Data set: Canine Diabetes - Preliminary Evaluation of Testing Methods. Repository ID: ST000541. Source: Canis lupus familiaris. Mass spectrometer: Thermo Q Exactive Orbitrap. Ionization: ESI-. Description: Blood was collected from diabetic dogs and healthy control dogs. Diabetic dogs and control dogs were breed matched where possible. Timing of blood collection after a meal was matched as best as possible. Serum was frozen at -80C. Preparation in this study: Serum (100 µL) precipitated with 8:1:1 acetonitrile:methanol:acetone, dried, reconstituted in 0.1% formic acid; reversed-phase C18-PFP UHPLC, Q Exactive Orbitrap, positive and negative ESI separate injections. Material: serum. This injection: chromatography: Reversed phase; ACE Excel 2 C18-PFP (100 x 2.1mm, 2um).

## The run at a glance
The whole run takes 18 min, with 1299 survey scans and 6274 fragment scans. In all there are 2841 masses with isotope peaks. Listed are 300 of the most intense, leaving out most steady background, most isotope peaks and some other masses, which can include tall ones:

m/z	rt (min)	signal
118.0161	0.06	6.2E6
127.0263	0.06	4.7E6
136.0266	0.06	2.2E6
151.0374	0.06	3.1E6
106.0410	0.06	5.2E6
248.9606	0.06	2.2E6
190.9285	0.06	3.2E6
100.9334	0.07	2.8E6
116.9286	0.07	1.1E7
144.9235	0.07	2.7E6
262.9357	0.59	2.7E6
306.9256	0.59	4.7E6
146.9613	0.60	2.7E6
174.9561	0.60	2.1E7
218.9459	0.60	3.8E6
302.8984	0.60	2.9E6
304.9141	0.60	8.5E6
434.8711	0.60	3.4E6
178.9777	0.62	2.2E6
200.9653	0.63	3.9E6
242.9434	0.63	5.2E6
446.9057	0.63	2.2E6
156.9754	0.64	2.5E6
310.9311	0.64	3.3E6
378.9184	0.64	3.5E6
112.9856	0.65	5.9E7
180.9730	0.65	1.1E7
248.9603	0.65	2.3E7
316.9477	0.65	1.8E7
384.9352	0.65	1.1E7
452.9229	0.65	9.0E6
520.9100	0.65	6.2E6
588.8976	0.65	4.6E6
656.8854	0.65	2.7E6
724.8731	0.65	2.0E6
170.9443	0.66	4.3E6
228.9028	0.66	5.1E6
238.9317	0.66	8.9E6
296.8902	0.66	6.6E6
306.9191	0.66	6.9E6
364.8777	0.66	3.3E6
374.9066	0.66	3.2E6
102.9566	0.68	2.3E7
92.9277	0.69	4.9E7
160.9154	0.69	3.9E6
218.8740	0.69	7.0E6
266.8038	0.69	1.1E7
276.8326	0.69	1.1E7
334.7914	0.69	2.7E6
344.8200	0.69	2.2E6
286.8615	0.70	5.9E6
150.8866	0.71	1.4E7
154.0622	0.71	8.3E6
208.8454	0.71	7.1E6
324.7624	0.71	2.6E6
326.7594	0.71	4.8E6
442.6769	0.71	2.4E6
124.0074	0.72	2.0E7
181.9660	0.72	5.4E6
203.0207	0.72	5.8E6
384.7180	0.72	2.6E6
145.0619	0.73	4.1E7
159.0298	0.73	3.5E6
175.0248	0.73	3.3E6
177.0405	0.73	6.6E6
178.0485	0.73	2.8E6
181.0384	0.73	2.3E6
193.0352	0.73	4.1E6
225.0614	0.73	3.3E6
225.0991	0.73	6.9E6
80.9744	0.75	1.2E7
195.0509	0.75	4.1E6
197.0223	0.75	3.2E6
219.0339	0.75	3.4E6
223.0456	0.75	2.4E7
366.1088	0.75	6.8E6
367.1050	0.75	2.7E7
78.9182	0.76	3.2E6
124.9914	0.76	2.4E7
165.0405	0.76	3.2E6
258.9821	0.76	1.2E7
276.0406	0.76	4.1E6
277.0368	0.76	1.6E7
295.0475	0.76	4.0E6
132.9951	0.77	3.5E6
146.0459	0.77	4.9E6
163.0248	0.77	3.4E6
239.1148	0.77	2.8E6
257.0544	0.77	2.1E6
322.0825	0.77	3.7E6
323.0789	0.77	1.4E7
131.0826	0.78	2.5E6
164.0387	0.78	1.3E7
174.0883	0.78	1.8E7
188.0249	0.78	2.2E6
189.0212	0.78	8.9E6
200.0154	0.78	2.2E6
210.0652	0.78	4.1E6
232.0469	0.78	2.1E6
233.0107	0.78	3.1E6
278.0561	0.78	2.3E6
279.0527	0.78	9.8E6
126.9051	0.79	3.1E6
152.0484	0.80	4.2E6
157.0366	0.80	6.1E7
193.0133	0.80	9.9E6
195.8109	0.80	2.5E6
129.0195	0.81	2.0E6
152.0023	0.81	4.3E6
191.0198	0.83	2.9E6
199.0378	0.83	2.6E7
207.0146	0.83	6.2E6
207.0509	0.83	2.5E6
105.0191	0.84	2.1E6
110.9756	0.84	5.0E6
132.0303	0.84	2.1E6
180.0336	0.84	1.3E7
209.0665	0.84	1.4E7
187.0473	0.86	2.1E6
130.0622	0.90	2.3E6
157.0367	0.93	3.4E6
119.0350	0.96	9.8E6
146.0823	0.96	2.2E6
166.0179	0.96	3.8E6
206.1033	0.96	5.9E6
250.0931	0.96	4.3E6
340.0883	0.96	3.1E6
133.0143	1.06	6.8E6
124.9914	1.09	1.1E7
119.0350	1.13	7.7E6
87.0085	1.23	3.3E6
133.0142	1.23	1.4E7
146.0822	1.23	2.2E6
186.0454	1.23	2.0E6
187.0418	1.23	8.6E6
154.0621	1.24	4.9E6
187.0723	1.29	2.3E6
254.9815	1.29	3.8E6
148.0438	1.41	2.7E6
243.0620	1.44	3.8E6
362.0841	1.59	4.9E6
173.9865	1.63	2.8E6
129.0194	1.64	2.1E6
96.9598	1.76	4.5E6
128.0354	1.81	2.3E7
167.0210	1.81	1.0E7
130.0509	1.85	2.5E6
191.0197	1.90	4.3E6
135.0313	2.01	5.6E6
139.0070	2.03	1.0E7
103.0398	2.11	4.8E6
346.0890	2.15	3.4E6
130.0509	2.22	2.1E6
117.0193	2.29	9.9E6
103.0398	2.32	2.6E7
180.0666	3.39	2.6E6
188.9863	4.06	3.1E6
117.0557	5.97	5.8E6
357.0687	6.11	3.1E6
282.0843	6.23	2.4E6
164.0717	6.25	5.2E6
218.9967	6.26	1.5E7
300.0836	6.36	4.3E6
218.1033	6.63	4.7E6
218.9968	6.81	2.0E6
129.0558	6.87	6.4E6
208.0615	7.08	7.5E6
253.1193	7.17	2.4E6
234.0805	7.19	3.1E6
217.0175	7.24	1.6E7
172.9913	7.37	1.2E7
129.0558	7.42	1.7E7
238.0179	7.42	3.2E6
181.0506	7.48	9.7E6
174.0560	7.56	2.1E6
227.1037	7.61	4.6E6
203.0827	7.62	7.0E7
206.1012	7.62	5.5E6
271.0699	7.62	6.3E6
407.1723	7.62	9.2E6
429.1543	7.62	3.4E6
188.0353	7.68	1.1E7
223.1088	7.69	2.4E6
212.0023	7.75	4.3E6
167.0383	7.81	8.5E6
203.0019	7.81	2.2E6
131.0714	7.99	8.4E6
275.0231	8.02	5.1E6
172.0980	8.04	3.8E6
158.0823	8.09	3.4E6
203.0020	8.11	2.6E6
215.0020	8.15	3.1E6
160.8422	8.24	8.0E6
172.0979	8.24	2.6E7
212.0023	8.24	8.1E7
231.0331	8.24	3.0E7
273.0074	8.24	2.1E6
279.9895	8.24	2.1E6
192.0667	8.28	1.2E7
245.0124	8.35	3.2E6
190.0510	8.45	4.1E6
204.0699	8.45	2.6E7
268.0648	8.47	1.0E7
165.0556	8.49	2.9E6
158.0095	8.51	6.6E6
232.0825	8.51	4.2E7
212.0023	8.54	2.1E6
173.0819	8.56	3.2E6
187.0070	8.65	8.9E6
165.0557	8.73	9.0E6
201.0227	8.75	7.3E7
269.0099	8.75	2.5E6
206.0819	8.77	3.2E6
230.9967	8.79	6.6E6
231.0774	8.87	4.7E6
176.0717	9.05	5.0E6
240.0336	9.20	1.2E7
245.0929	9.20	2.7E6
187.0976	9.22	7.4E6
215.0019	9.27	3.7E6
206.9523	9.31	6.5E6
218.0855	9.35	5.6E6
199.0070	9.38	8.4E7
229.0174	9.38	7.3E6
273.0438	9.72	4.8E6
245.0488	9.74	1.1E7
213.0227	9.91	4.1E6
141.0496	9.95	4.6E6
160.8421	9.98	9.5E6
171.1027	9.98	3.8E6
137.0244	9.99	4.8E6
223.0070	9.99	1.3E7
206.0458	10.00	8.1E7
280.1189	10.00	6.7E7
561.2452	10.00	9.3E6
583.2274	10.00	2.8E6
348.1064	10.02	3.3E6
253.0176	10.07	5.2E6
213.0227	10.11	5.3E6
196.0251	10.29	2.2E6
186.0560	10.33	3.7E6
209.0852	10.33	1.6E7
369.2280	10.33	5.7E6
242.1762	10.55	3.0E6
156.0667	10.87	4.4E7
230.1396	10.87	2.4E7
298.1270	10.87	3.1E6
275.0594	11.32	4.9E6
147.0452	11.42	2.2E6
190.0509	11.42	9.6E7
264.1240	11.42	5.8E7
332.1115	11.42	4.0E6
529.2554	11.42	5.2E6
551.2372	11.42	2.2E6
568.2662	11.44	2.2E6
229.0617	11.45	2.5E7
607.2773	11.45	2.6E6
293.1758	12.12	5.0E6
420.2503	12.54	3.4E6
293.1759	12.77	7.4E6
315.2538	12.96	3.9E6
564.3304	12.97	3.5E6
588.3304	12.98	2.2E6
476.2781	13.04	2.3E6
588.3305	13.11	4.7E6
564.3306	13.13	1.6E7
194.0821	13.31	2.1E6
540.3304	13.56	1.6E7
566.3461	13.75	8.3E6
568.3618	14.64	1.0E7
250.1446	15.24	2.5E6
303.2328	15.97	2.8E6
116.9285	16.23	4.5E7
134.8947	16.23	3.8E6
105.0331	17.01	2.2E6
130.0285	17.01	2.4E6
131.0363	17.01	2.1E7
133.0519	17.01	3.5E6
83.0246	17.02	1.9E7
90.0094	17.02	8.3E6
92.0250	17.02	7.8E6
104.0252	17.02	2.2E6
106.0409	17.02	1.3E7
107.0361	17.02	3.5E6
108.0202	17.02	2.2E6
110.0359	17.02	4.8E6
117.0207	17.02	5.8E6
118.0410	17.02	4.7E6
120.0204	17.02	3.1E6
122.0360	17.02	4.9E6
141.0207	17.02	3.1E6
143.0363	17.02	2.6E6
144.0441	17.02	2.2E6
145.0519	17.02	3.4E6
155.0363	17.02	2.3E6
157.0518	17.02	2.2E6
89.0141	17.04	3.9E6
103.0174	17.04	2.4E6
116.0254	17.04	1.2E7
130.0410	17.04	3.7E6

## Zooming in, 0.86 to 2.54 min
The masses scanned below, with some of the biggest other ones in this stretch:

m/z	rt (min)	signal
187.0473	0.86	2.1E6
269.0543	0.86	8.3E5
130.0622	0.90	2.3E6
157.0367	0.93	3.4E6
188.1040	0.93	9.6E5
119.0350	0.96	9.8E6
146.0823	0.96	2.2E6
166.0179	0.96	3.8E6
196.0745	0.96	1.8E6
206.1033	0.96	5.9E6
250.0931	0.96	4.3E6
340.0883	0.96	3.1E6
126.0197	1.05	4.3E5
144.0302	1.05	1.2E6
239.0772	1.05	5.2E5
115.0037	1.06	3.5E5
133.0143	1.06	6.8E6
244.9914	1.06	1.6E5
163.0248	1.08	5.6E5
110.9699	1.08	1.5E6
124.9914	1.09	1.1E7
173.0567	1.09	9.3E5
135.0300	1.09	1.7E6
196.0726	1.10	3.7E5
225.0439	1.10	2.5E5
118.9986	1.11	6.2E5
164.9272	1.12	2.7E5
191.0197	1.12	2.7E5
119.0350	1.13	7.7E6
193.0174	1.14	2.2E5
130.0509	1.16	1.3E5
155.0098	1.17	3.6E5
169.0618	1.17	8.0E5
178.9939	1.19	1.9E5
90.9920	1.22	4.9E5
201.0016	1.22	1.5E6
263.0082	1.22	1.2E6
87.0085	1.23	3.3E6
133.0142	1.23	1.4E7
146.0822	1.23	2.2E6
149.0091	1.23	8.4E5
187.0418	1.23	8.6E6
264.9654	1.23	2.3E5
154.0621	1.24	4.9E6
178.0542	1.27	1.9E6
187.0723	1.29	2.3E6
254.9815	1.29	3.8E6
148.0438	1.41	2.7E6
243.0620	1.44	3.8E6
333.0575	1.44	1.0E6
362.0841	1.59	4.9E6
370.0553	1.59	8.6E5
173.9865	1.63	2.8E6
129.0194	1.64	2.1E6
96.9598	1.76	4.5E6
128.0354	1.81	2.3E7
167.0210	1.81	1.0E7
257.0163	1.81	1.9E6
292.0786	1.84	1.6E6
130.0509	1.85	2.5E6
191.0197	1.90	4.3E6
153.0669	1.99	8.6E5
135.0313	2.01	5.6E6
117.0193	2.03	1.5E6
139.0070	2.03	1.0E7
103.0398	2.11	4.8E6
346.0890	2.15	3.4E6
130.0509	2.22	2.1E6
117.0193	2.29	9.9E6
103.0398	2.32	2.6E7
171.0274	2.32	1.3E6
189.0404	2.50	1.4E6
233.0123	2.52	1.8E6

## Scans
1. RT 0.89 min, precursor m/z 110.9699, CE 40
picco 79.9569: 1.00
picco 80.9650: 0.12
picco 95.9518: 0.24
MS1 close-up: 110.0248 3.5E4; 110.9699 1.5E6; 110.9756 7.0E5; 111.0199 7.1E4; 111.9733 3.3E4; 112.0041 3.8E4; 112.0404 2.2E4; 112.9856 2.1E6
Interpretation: Likely inorganic or metal-containing ion. Estimated probability 0.80.

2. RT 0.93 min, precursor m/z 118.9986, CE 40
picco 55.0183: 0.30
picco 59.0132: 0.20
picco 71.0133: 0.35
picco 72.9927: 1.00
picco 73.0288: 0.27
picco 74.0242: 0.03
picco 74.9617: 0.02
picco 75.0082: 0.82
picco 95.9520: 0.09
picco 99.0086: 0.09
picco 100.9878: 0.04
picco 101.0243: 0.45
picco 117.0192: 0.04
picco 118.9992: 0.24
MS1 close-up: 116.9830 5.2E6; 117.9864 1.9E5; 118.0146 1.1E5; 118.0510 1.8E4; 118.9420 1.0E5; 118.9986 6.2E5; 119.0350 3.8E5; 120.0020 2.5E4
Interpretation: The ion is C3H3O5-. Estimated probability 1.00.
Assigned peaks: 118.9992 C3H3O5- precursor; 100.9878 C3HO4- loss of H2O; 75.0082 C2H3O3- loss of CO2; 72.9927 C2HO3- loss of CH2O2

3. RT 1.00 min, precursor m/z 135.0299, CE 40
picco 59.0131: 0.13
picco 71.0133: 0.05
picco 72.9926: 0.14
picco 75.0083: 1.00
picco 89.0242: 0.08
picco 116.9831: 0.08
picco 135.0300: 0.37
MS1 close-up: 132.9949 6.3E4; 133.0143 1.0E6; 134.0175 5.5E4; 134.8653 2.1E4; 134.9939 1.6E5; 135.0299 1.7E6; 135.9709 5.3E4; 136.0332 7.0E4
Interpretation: Level 2: Threonic acid | C4H8O5 | [M-H]- | OCC(O)C(O)C(=O)O.
Assigned peaks: 135.0300 C4H7O5- precursor; 89.0242 C3H5O3- loss of CH2O2; 75.0083 C2H3O3- loss of C2H4O2; 72.9926 C2HO3- loss of C2H6O2; 71.0133 C3H3O2- loss of CH2O2 + H2O; 59.0131 C2H3O2- acetate or sugar cross-ring ion

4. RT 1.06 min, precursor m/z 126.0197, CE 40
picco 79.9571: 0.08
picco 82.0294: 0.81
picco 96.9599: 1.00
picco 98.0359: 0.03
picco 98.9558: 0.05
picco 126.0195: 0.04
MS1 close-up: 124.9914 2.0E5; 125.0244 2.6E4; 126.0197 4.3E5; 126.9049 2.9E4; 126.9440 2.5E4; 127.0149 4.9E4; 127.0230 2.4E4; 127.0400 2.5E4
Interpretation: Likely formula C5H5NO3 ([M-H]-, ion C5H4NO3-).

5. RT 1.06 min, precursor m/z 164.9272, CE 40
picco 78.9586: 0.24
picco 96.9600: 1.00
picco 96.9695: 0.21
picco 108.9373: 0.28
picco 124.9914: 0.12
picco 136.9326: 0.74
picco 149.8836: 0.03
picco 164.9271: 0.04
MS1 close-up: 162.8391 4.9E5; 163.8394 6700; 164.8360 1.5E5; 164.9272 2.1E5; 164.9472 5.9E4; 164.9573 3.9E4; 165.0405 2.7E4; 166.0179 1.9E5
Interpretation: Likely inorganic or metal-containing ion. Estimated probability 0.80. The spectrum may be mixed.

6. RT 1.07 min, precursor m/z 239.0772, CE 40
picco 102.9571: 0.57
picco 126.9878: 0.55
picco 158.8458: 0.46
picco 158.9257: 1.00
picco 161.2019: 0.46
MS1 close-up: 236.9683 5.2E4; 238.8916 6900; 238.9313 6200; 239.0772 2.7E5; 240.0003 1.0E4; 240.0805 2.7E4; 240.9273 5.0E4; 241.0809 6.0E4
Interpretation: Ion formula probably C8H15O8-. Much of the strong signal is not assigned to this ion.

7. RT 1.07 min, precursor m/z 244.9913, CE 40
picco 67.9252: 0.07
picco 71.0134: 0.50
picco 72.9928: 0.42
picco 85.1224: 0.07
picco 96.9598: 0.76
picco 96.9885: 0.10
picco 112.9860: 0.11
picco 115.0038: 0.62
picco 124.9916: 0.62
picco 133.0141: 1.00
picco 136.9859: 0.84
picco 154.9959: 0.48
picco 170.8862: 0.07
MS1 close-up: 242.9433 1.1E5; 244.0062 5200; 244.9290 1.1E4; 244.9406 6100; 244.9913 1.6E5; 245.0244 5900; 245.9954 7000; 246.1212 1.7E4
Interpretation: Unassigned.

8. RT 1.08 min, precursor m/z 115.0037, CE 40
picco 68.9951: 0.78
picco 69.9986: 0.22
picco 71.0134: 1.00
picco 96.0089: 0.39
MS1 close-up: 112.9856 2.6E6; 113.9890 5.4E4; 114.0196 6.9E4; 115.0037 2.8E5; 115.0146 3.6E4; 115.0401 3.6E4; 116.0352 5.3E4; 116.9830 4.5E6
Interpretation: The ion is C4H3O4-.

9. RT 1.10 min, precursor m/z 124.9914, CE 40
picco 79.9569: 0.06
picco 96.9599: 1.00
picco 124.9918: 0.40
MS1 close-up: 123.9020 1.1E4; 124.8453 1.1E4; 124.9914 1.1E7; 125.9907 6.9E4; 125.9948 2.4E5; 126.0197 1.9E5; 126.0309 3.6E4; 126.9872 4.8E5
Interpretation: [M-H]- of C2H6O4S: Ethyl sulfate, CCOS(=O)(=O)O. Estimated probability 0.96.
Assigned peaks: 124.9918 C2H5O4S- precursor; 96.9599 HO4S- hydrogen sulfate
Ranked candidates for C2H6O4S [M-H]-: Ethyl sulfate, CCOS(=O)(=O)O 96%; not listed 4%

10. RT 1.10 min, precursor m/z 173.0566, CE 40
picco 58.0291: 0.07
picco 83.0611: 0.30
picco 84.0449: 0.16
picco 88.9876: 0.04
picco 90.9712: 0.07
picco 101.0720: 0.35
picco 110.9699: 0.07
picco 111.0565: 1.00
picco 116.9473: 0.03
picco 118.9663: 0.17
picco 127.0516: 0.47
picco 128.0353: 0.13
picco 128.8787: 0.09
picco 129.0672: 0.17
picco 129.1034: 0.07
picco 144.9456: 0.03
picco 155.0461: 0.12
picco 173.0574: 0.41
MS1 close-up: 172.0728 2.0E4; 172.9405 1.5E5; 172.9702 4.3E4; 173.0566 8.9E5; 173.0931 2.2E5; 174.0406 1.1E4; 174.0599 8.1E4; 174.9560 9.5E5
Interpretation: The ion is C6H9N2O4-. Estimated probability 1.00.
Assigned peaks: 173.0574 C6H9N2O4- precursor; 155.0461 C6H7N2O3- loss of H2O; 129.0672 C5H9N2O2- loss of CO2; 128.0353 C5H6NO3- loss of CH3NO; 127.0516 C5H7N2O2- loss of CH2O2; 111.0565 C5H7N2O- loss of CH2O3; 101.0720 C4H9N2O- loss of C2O3; 84.0449 C4H6NO- loss of C2H3NO3; 83.0611 C4H7N2- loss of C2H2O4; 58.0291 C2H4NO- loss of C4H5NO3

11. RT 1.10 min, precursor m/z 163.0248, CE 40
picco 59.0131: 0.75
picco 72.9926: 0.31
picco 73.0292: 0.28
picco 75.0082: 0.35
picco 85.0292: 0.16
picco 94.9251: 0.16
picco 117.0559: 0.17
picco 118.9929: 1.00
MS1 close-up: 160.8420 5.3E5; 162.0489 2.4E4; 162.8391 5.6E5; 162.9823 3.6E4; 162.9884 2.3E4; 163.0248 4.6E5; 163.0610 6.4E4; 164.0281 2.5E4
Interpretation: The ion is C5H7O6-. Estimated probability 0.99. The spectrum may be mixed.
Assigned peaks: 85.0292 C4H5O2- loss of CH2O4; 75.0082 C2H3O3- loss of C3H4O3; 73.0292 C3H5O2- loss of C2H2O4; 72.9926 C2HO3- loss of C3H6O3; 59.0131 C2H3O2- loss of C3H4O4

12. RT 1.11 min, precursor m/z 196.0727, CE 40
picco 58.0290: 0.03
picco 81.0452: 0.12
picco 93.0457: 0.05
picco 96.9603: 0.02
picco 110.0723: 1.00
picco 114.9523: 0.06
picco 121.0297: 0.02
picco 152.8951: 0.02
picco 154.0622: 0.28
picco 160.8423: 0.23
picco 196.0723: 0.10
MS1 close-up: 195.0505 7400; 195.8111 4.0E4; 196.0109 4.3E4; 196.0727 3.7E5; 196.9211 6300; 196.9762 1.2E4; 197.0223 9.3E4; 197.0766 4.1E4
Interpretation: [M-H]- of N-Acetylhistidine (C8H11N3O3); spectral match. CC(=O)NC(Cc1cnc[nH]1)C(=O)O.
Assigned peaks: 196.0723 C8H10N3O3- precursor; 154.0622 C6H8N3O2- loss of C2H2O; 110.0723 C5H8N3- loss of C3H2O3; 93.0457 C5H5N2- loss of C3H5NO3; 81.0452 C4H5N2- loss of C4H5NO3; 58.0290 C2H4NO- loss of C6H6N2O2

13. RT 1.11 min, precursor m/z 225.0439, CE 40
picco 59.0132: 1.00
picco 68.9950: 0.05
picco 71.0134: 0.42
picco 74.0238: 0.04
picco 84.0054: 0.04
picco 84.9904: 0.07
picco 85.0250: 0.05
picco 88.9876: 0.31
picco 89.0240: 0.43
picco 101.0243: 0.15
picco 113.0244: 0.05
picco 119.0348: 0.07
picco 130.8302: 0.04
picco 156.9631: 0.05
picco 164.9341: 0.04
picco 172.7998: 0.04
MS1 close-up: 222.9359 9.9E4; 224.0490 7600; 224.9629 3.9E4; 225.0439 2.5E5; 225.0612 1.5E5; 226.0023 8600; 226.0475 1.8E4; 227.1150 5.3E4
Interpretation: Likely formula C7H14O6S ([M-H]-, ion C7H13O6S-). Estimated probability 0.71.
Assigned peaks: 119.0348 C4H7O4- loss of C3H6O2S; 113.0244 C5H5O3-; 101.0243 C4H5O3- loss of C3H8O3S; 89.0240 C3H5O3- loss of C4H8O3S; 88.9876 C2HO4- loss of C5H12O2S; 71.0134 C3H3O2- loss of C4H10O4S; 59.0132 C2H3O2- loss of C5H10O4S
Ranked candidates for C7H14O6S [M-H]-: 2-(hydroxymethyl)-6-(sulfanylmethoxy)oxane-3,4,5-triol, OCC1OC(OCS)C(O)C(O)C1O 36%; 2-(hydroxymethyl)-6-methylsulfanyloxyoxane-3,4,5-triol, CSOC1OC(CO)C(O)C(O)C1O 20%; 6-(hydroxymethyl)-2-(sulfanylmethyl)oxane-2,3,4,5-tetrol, OCC1OC(O)(CS)C(O)C(O)C1O 3%; not listed 41%

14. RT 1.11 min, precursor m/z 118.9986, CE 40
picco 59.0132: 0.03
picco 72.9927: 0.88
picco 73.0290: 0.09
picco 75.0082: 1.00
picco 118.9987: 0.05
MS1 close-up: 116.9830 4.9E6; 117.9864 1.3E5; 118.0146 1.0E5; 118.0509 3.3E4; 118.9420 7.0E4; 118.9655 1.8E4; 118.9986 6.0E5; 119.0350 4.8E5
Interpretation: The ion is C3H3O5-. Estimated probability 1.00.
Assigned peaks: 118.9987 C3H3O5- precursor; 75.0082 C2H3O3- loss of CO2; 72.9927 C2HO3- loss of CH2O2

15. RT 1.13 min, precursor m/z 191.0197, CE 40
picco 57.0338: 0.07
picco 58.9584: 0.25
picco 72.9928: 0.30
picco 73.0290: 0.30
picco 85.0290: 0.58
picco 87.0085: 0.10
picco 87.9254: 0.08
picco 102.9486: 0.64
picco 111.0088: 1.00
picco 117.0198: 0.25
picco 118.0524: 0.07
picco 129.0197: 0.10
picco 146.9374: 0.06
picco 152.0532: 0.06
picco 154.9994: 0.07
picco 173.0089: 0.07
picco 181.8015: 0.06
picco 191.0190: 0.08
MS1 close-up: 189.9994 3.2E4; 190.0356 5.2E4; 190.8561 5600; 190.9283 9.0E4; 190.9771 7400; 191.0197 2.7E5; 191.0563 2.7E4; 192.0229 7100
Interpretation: The ion is C6H7O7-. Estimated probability 1.00. Likely class: Carboxylic acids and derivatives.
Assigned peaks: 191.0190 C6H7O7- precursor; 173.0089 C6H5O6- loss of H2O; 129.0197 C5H5O4- loss of CH2O3; 117.0198 C4H5O4- loss of C2H2O3; 111.0088 C5H3O3- loss of CH4O4; 87.0085 C3H3O3- loss of C3H4O4; 85.0290 C4H5O2- loss of C2H2O5; 73.0290 C3H5O2- loss of C3H2O5; 72.9928 C2HO3- loss of C4H6O4; 57.0338 C3H5O- loss of C3H2O6

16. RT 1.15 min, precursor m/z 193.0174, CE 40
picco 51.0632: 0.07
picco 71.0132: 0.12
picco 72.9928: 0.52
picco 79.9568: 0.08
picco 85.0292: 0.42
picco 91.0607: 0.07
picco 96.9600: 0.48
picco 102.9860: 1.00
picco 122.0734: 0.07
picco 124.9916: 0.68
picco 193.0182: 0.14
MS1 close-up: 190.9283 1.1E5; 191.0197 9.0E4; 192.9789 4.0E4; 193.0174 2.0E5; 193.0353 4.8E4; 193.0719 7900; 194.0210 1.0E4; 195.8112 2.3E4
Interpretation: Ion formula probably C6H9O5S-. Estimated probability 0.59.
Assigned peaks: 193.0182 C6H9O5S- precursor; 124.9916 C2H5O4S- loss of C4H4O; 102.9860 C3H3O2S- loss of C3H6O3; 96.9600 HO4S- loss of C6H8O; 85.0292 C4H5O2- loss of C2H4O3S; 72.9928 C2HO3- loss of C4H8O2S; 71.0132 C3H3O2- loss of C3H6O3S
Ranked candidates for C6H10O5S [M-H]-: 2-(2-methylprop-2-enoyloxy)ethanesulfonic acid, C=C(C)C(=O)OCCS(=O)(=O)O 22%; 2-[(E)-but-2-enoyl]oxyethanesulfonic acid, CC=CC(=O)OCCS(=O)(=O)O 8%; not listed 70%

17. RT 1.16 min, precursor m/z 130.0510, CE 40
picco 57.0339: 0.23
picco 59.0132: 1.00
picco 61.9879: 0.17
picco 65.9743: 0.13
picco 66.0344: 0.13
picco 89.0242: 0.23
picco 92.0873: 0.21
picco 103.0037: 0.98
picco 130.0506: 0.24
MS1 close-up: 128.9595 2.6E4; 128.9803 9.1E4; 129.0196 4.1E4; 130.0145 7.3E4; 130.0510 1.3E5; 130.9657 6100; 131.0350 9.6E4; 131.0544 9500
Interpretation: The ion is C5H8NO3-. Estimated probability 0.99.
Assigned peaks: 130.0506 C5H8NO3- precursor; 89.0242 C3H5O3- loss of C2H3N; 66.0344 C4H4N- loss of CH2O2 + H2O; 59.0132 C2H3O2- loss of C3H5NO; 57.0339 C3H5O- loss of C2H3NO2

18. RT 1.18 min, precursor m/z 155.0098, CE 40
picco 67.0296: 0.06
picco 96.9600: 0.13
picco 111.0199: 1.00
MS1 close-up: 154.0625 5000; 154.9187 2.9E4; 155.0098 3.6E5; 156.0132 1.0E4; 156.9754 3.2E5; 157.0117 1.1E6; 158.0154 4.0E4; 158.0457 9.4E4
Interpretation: Likely formula C5H4N2O4 ([M-H]-, ion C5H3N2O4-). Estimated probability 0.98.
Assigned peaks: 111.0199 C4H3N2O2- loss of CO2; 67.0296 C3H3N2- loss of C2O4
Ranked candidates for C5H4N2O4 [M-H]-: Orotic acid, O=C(O)c1cc(O)nc(O)n1 33%; not listed 67%

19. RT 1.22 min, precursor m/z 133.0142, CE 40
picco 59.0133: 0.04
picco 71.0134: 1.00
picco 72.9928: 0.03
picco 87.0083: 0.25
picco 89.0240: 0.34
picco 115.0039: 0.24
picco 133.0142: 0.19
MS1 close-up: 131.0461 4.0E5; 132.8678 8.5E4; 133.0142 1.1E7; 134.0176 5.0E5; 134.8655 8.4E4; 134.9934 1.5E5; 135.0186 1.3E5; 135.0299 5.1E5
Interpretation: The ion is C4H5O5-. Estimated probability 1.00.
Assigned peaks: 133.0142 C4H5O5- precursor; 115.0039 C4H3O4- loss of H2O; 89.0240 C3H5O3- loss of CO2; 87.0083 C3H3O3- loss of CH2O2; 71.0134 C3H3O2- loss of CH2O3

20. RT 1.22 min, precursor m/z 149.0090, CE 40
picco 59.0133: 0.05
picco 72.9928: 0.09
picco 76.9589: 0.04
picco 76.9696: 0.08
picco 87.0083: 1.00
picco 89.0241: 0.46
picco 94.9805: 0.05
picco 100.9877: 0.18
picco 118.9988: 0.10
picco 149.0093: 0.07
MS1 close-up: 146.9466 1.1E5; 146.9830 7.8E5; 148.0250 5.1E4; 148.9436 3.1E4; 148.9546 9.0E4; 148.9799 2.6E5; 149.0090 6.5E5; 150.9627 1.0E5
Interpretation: The ion is C4H5O6-. Estimated probability 1.00.
Assigned peaks: 149.0093 C4H5O6- precursor; 118.9988 C3H3O5- loss of CH2O; 100.9877 C3HO4- loss of CH4O2; 87.0083 C3H3O3- loss of CH2O3; 72.9928 C2HO3- loss of C2H4O3; 59.0133 C2H3O2- loss of C2H2O4

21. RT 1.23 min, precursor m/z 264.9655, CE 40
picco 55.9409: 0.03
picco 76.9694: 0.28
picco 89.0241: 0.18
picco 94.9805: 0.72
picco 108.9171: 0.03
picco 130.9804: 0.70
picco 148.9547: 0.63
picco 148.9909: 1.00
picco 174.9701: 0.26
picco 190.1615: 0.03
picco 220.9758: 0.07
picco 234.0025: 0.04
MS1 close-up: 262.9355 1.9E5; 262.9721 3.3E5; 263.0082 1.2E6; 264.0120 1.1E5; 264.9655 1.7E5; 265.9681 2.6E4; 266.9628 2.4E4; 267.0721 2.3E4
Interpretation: Likely inorganic or metal-containing ion. Estimated probability 0.80.

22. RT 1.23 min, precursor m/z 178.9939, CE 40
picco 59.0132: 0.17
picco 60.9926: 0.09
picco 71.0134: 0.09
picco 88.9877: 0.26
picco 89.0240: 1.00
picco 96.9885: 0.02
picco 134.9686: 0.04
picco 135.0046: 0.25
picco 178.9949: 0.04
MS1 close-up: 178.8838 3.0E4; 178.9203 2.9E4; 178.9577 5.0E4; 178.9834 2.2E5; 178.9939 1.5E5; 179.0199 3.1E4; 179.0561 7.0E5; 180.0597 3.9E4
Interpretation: Not annotated. The spectrum may be mixed.

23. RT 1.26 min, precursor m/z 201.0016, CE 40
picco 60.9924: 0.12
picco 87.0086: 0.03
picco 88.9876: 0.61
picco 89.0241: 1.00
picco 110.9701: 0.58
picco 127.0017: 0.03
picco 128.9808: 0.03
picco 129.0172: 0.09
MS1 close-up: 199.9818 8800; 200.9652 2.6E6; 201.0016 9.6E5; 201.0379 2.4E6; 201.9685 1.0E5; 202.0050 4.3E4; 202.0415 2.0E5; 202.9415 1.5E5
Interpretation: The ion is C5H6NaO7-. This ion alone may not settle the call. Estimated probability 0.98.
Assigned peaks: 129.0172 C3H6NaO4- loss of C2O3; 110.9701 C2NaO4- loss of C3H6O3; 89.0241 C3H5O3- loss of C2HNaO4; 88.9876 C2HO4- loss of C3H5NaO3; 60.9924 CHO3- loss of C4H5NaO4

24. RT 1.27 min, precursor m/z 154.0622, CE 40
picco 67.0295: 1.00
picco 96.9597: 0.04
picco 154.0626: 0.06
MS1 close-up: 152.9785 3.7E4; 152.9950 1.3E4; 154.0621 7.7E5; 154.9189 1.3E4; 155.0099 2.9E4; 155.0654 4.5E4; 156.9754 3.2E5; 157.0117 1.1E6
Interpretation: Likely formula C6H9N3O2 ([M-H]-, ion C6H8N3O2-). Estimated probability 0.94.
Assigned peaks: 154.0626 C6H8N3O2- precursor; 67.0295 C3H3N2- loss of C3H5NO2
Ranked candidates for C6H9N3O2 [M-H]-: 3-(1-Pyrazolyl)-alanine, NC(Cn1cccn1)C(=O)O 30%; 2-imidazol-1-ylethylcarbamic acid, O=C(O)NCCn1ccnc1 5%; not listed 65%

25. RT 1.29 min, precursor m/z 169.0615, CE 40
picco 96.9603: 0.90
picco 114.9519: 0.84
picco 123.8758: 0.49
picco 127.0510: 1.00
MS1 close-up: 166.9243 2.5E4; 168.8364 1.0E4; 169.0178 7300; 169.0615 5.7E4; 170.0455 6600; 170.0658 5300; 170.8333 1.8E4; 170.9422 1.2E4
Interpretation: Ion formula probably C7H9N2O3-. This ion alone may not settle the call. Much of the strong signal is not assigned to this ion.

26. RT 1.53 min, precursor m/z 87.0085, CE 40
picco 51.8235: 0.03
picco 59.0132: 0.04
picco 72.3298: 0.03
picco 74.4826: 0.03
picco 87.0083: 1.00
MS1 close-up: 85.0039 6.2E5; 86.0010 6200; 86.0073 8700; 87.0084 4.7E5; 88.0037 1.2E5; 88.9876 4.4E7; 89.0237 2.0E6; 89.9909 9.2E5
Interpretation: This mass peaks at the same time as that of scan 19, which has this ion among its fragments, so it may be a piece formed before the scan. Without that clue: Ion formula probably C3H3O3-. This ion alone may not settle the call.

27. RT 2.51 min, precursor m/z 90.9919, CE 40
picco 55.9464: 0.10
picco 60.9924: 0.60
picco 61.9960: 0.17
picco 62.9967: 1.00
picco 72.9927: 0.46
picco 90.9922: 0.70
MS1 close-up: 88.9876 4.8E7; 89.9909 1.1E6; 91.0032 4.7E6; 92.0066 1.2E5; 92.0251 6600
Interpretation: Mass differences fit CO to 62.9967. The spectrum may be mixed.

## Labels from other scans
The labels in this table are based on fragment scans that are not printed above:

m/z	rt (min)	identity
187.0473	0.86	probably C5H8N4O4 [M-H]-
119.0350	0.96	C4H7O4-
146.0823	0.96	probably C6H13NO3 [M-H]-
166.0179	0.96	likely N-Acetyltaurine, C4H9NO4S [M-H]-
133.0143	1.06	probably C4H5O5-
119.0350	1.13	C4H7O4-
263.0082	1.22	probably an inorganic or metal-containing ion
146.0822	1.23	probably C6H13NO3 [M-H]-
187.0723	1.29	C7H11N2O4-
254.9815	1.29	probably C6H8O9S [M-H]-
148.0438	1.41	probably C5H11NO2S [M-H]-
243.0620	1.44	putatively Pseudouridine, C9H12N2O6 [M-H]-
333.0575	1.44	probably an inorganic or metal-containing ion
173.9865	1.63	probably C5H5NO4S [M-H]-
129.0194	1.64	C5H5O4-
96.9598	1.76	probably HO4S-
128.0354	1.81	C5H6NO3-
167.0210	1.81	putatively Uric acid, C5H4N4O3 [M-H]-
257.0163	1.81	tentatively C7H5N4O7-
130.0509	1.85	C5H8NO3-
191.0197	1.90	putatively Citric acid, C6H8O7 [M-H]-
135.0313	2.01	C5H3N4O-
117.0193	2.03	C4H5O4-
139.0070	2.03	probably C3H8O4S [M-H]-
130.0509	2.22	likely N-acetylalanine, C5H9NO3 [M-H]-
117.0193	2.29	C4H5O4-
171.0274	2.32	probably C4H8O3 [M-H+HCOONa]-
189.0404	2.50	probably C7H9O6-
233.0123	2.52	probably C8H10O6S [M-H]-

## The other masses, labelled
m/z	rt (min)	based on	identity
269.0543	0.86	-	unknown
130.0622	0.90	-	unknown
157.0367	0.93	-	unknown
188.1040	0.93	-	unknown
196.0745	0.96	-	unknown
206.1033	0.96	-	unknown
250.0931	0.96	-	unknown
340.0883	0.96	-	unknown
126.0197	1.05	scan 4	probably C5H5NO3 [M-H]-
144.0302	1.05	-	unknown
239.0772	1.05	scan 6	tentatively C8H15O8- (the spectrum may be mixed)
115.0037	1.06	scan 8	probably C4H3O4-
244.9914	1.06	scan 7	unknown
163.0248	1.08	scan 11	C5H7O6- (the spectrum may be mixed)
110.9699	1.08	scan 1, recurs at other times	probably an inorganic or metal-containing ion (perhaps background, or a peak's tail)
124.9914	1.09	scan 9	Ethyl sulfate, C2H6O4S [M-H]-
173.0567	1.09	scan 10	C6H9N2O4-
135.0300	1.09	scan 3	putatively Threonic acid, C4H8O5 [M-H]-
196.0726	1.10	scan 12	putatively N-Acetylhistidine, C8H11N3O3 [M-H]-
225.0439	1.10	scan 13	probably C7H14O6S [M-H]-
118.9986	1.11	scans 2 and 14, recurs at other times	C3H3O5- (perhaps background, or a peak's tail)
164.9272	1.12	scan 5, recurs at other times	probably an inorganic or metal-containing ion (perhaps background, or a peak's tail)
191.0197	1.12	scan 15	C6H7O7-
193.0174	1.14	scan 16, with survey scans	probably an isotope peak of 191.0197, and not the ion that its scan alone suggests
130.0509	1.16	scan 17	C5H8NO3-
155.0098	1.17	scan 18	probably C5H4N2O4 [M-H]-
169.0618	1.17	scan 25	tentatively C7H9N2O3- (the spectrum may be mixed)
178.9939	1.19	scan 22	unknown
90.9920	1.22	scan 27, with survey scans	probably an isotope peak of 88.9876
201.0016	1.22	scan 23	probably C5H6NaO7-
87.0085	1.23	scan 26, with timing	C3H3O3-, probably an in-source fragment of the molecule that gives 133.0142 (C4H5O5-)
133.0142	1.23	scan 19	C4H5O5-
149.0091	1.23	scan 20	C4H5O6-
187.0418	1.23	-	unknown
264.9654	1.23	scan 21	probably an inorganic or metal-containing ion
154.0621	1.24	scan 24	probably C6H9N3O2 [M-H]-
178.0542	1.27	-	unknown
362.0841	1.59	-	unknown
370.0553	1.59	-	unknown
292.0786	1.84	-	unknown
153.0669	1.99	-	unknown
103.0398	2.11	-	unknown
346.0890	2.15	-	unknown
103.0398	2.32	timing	probably [M-H]- of the molecule that gives 171.0274 (C4H8O3)

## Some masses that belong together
- At 2.32 min, 2 masses probably come from one molecule, C4H8O3: 171.0274 [M-H+HCOONa]- and 103.0398 [M-H]-.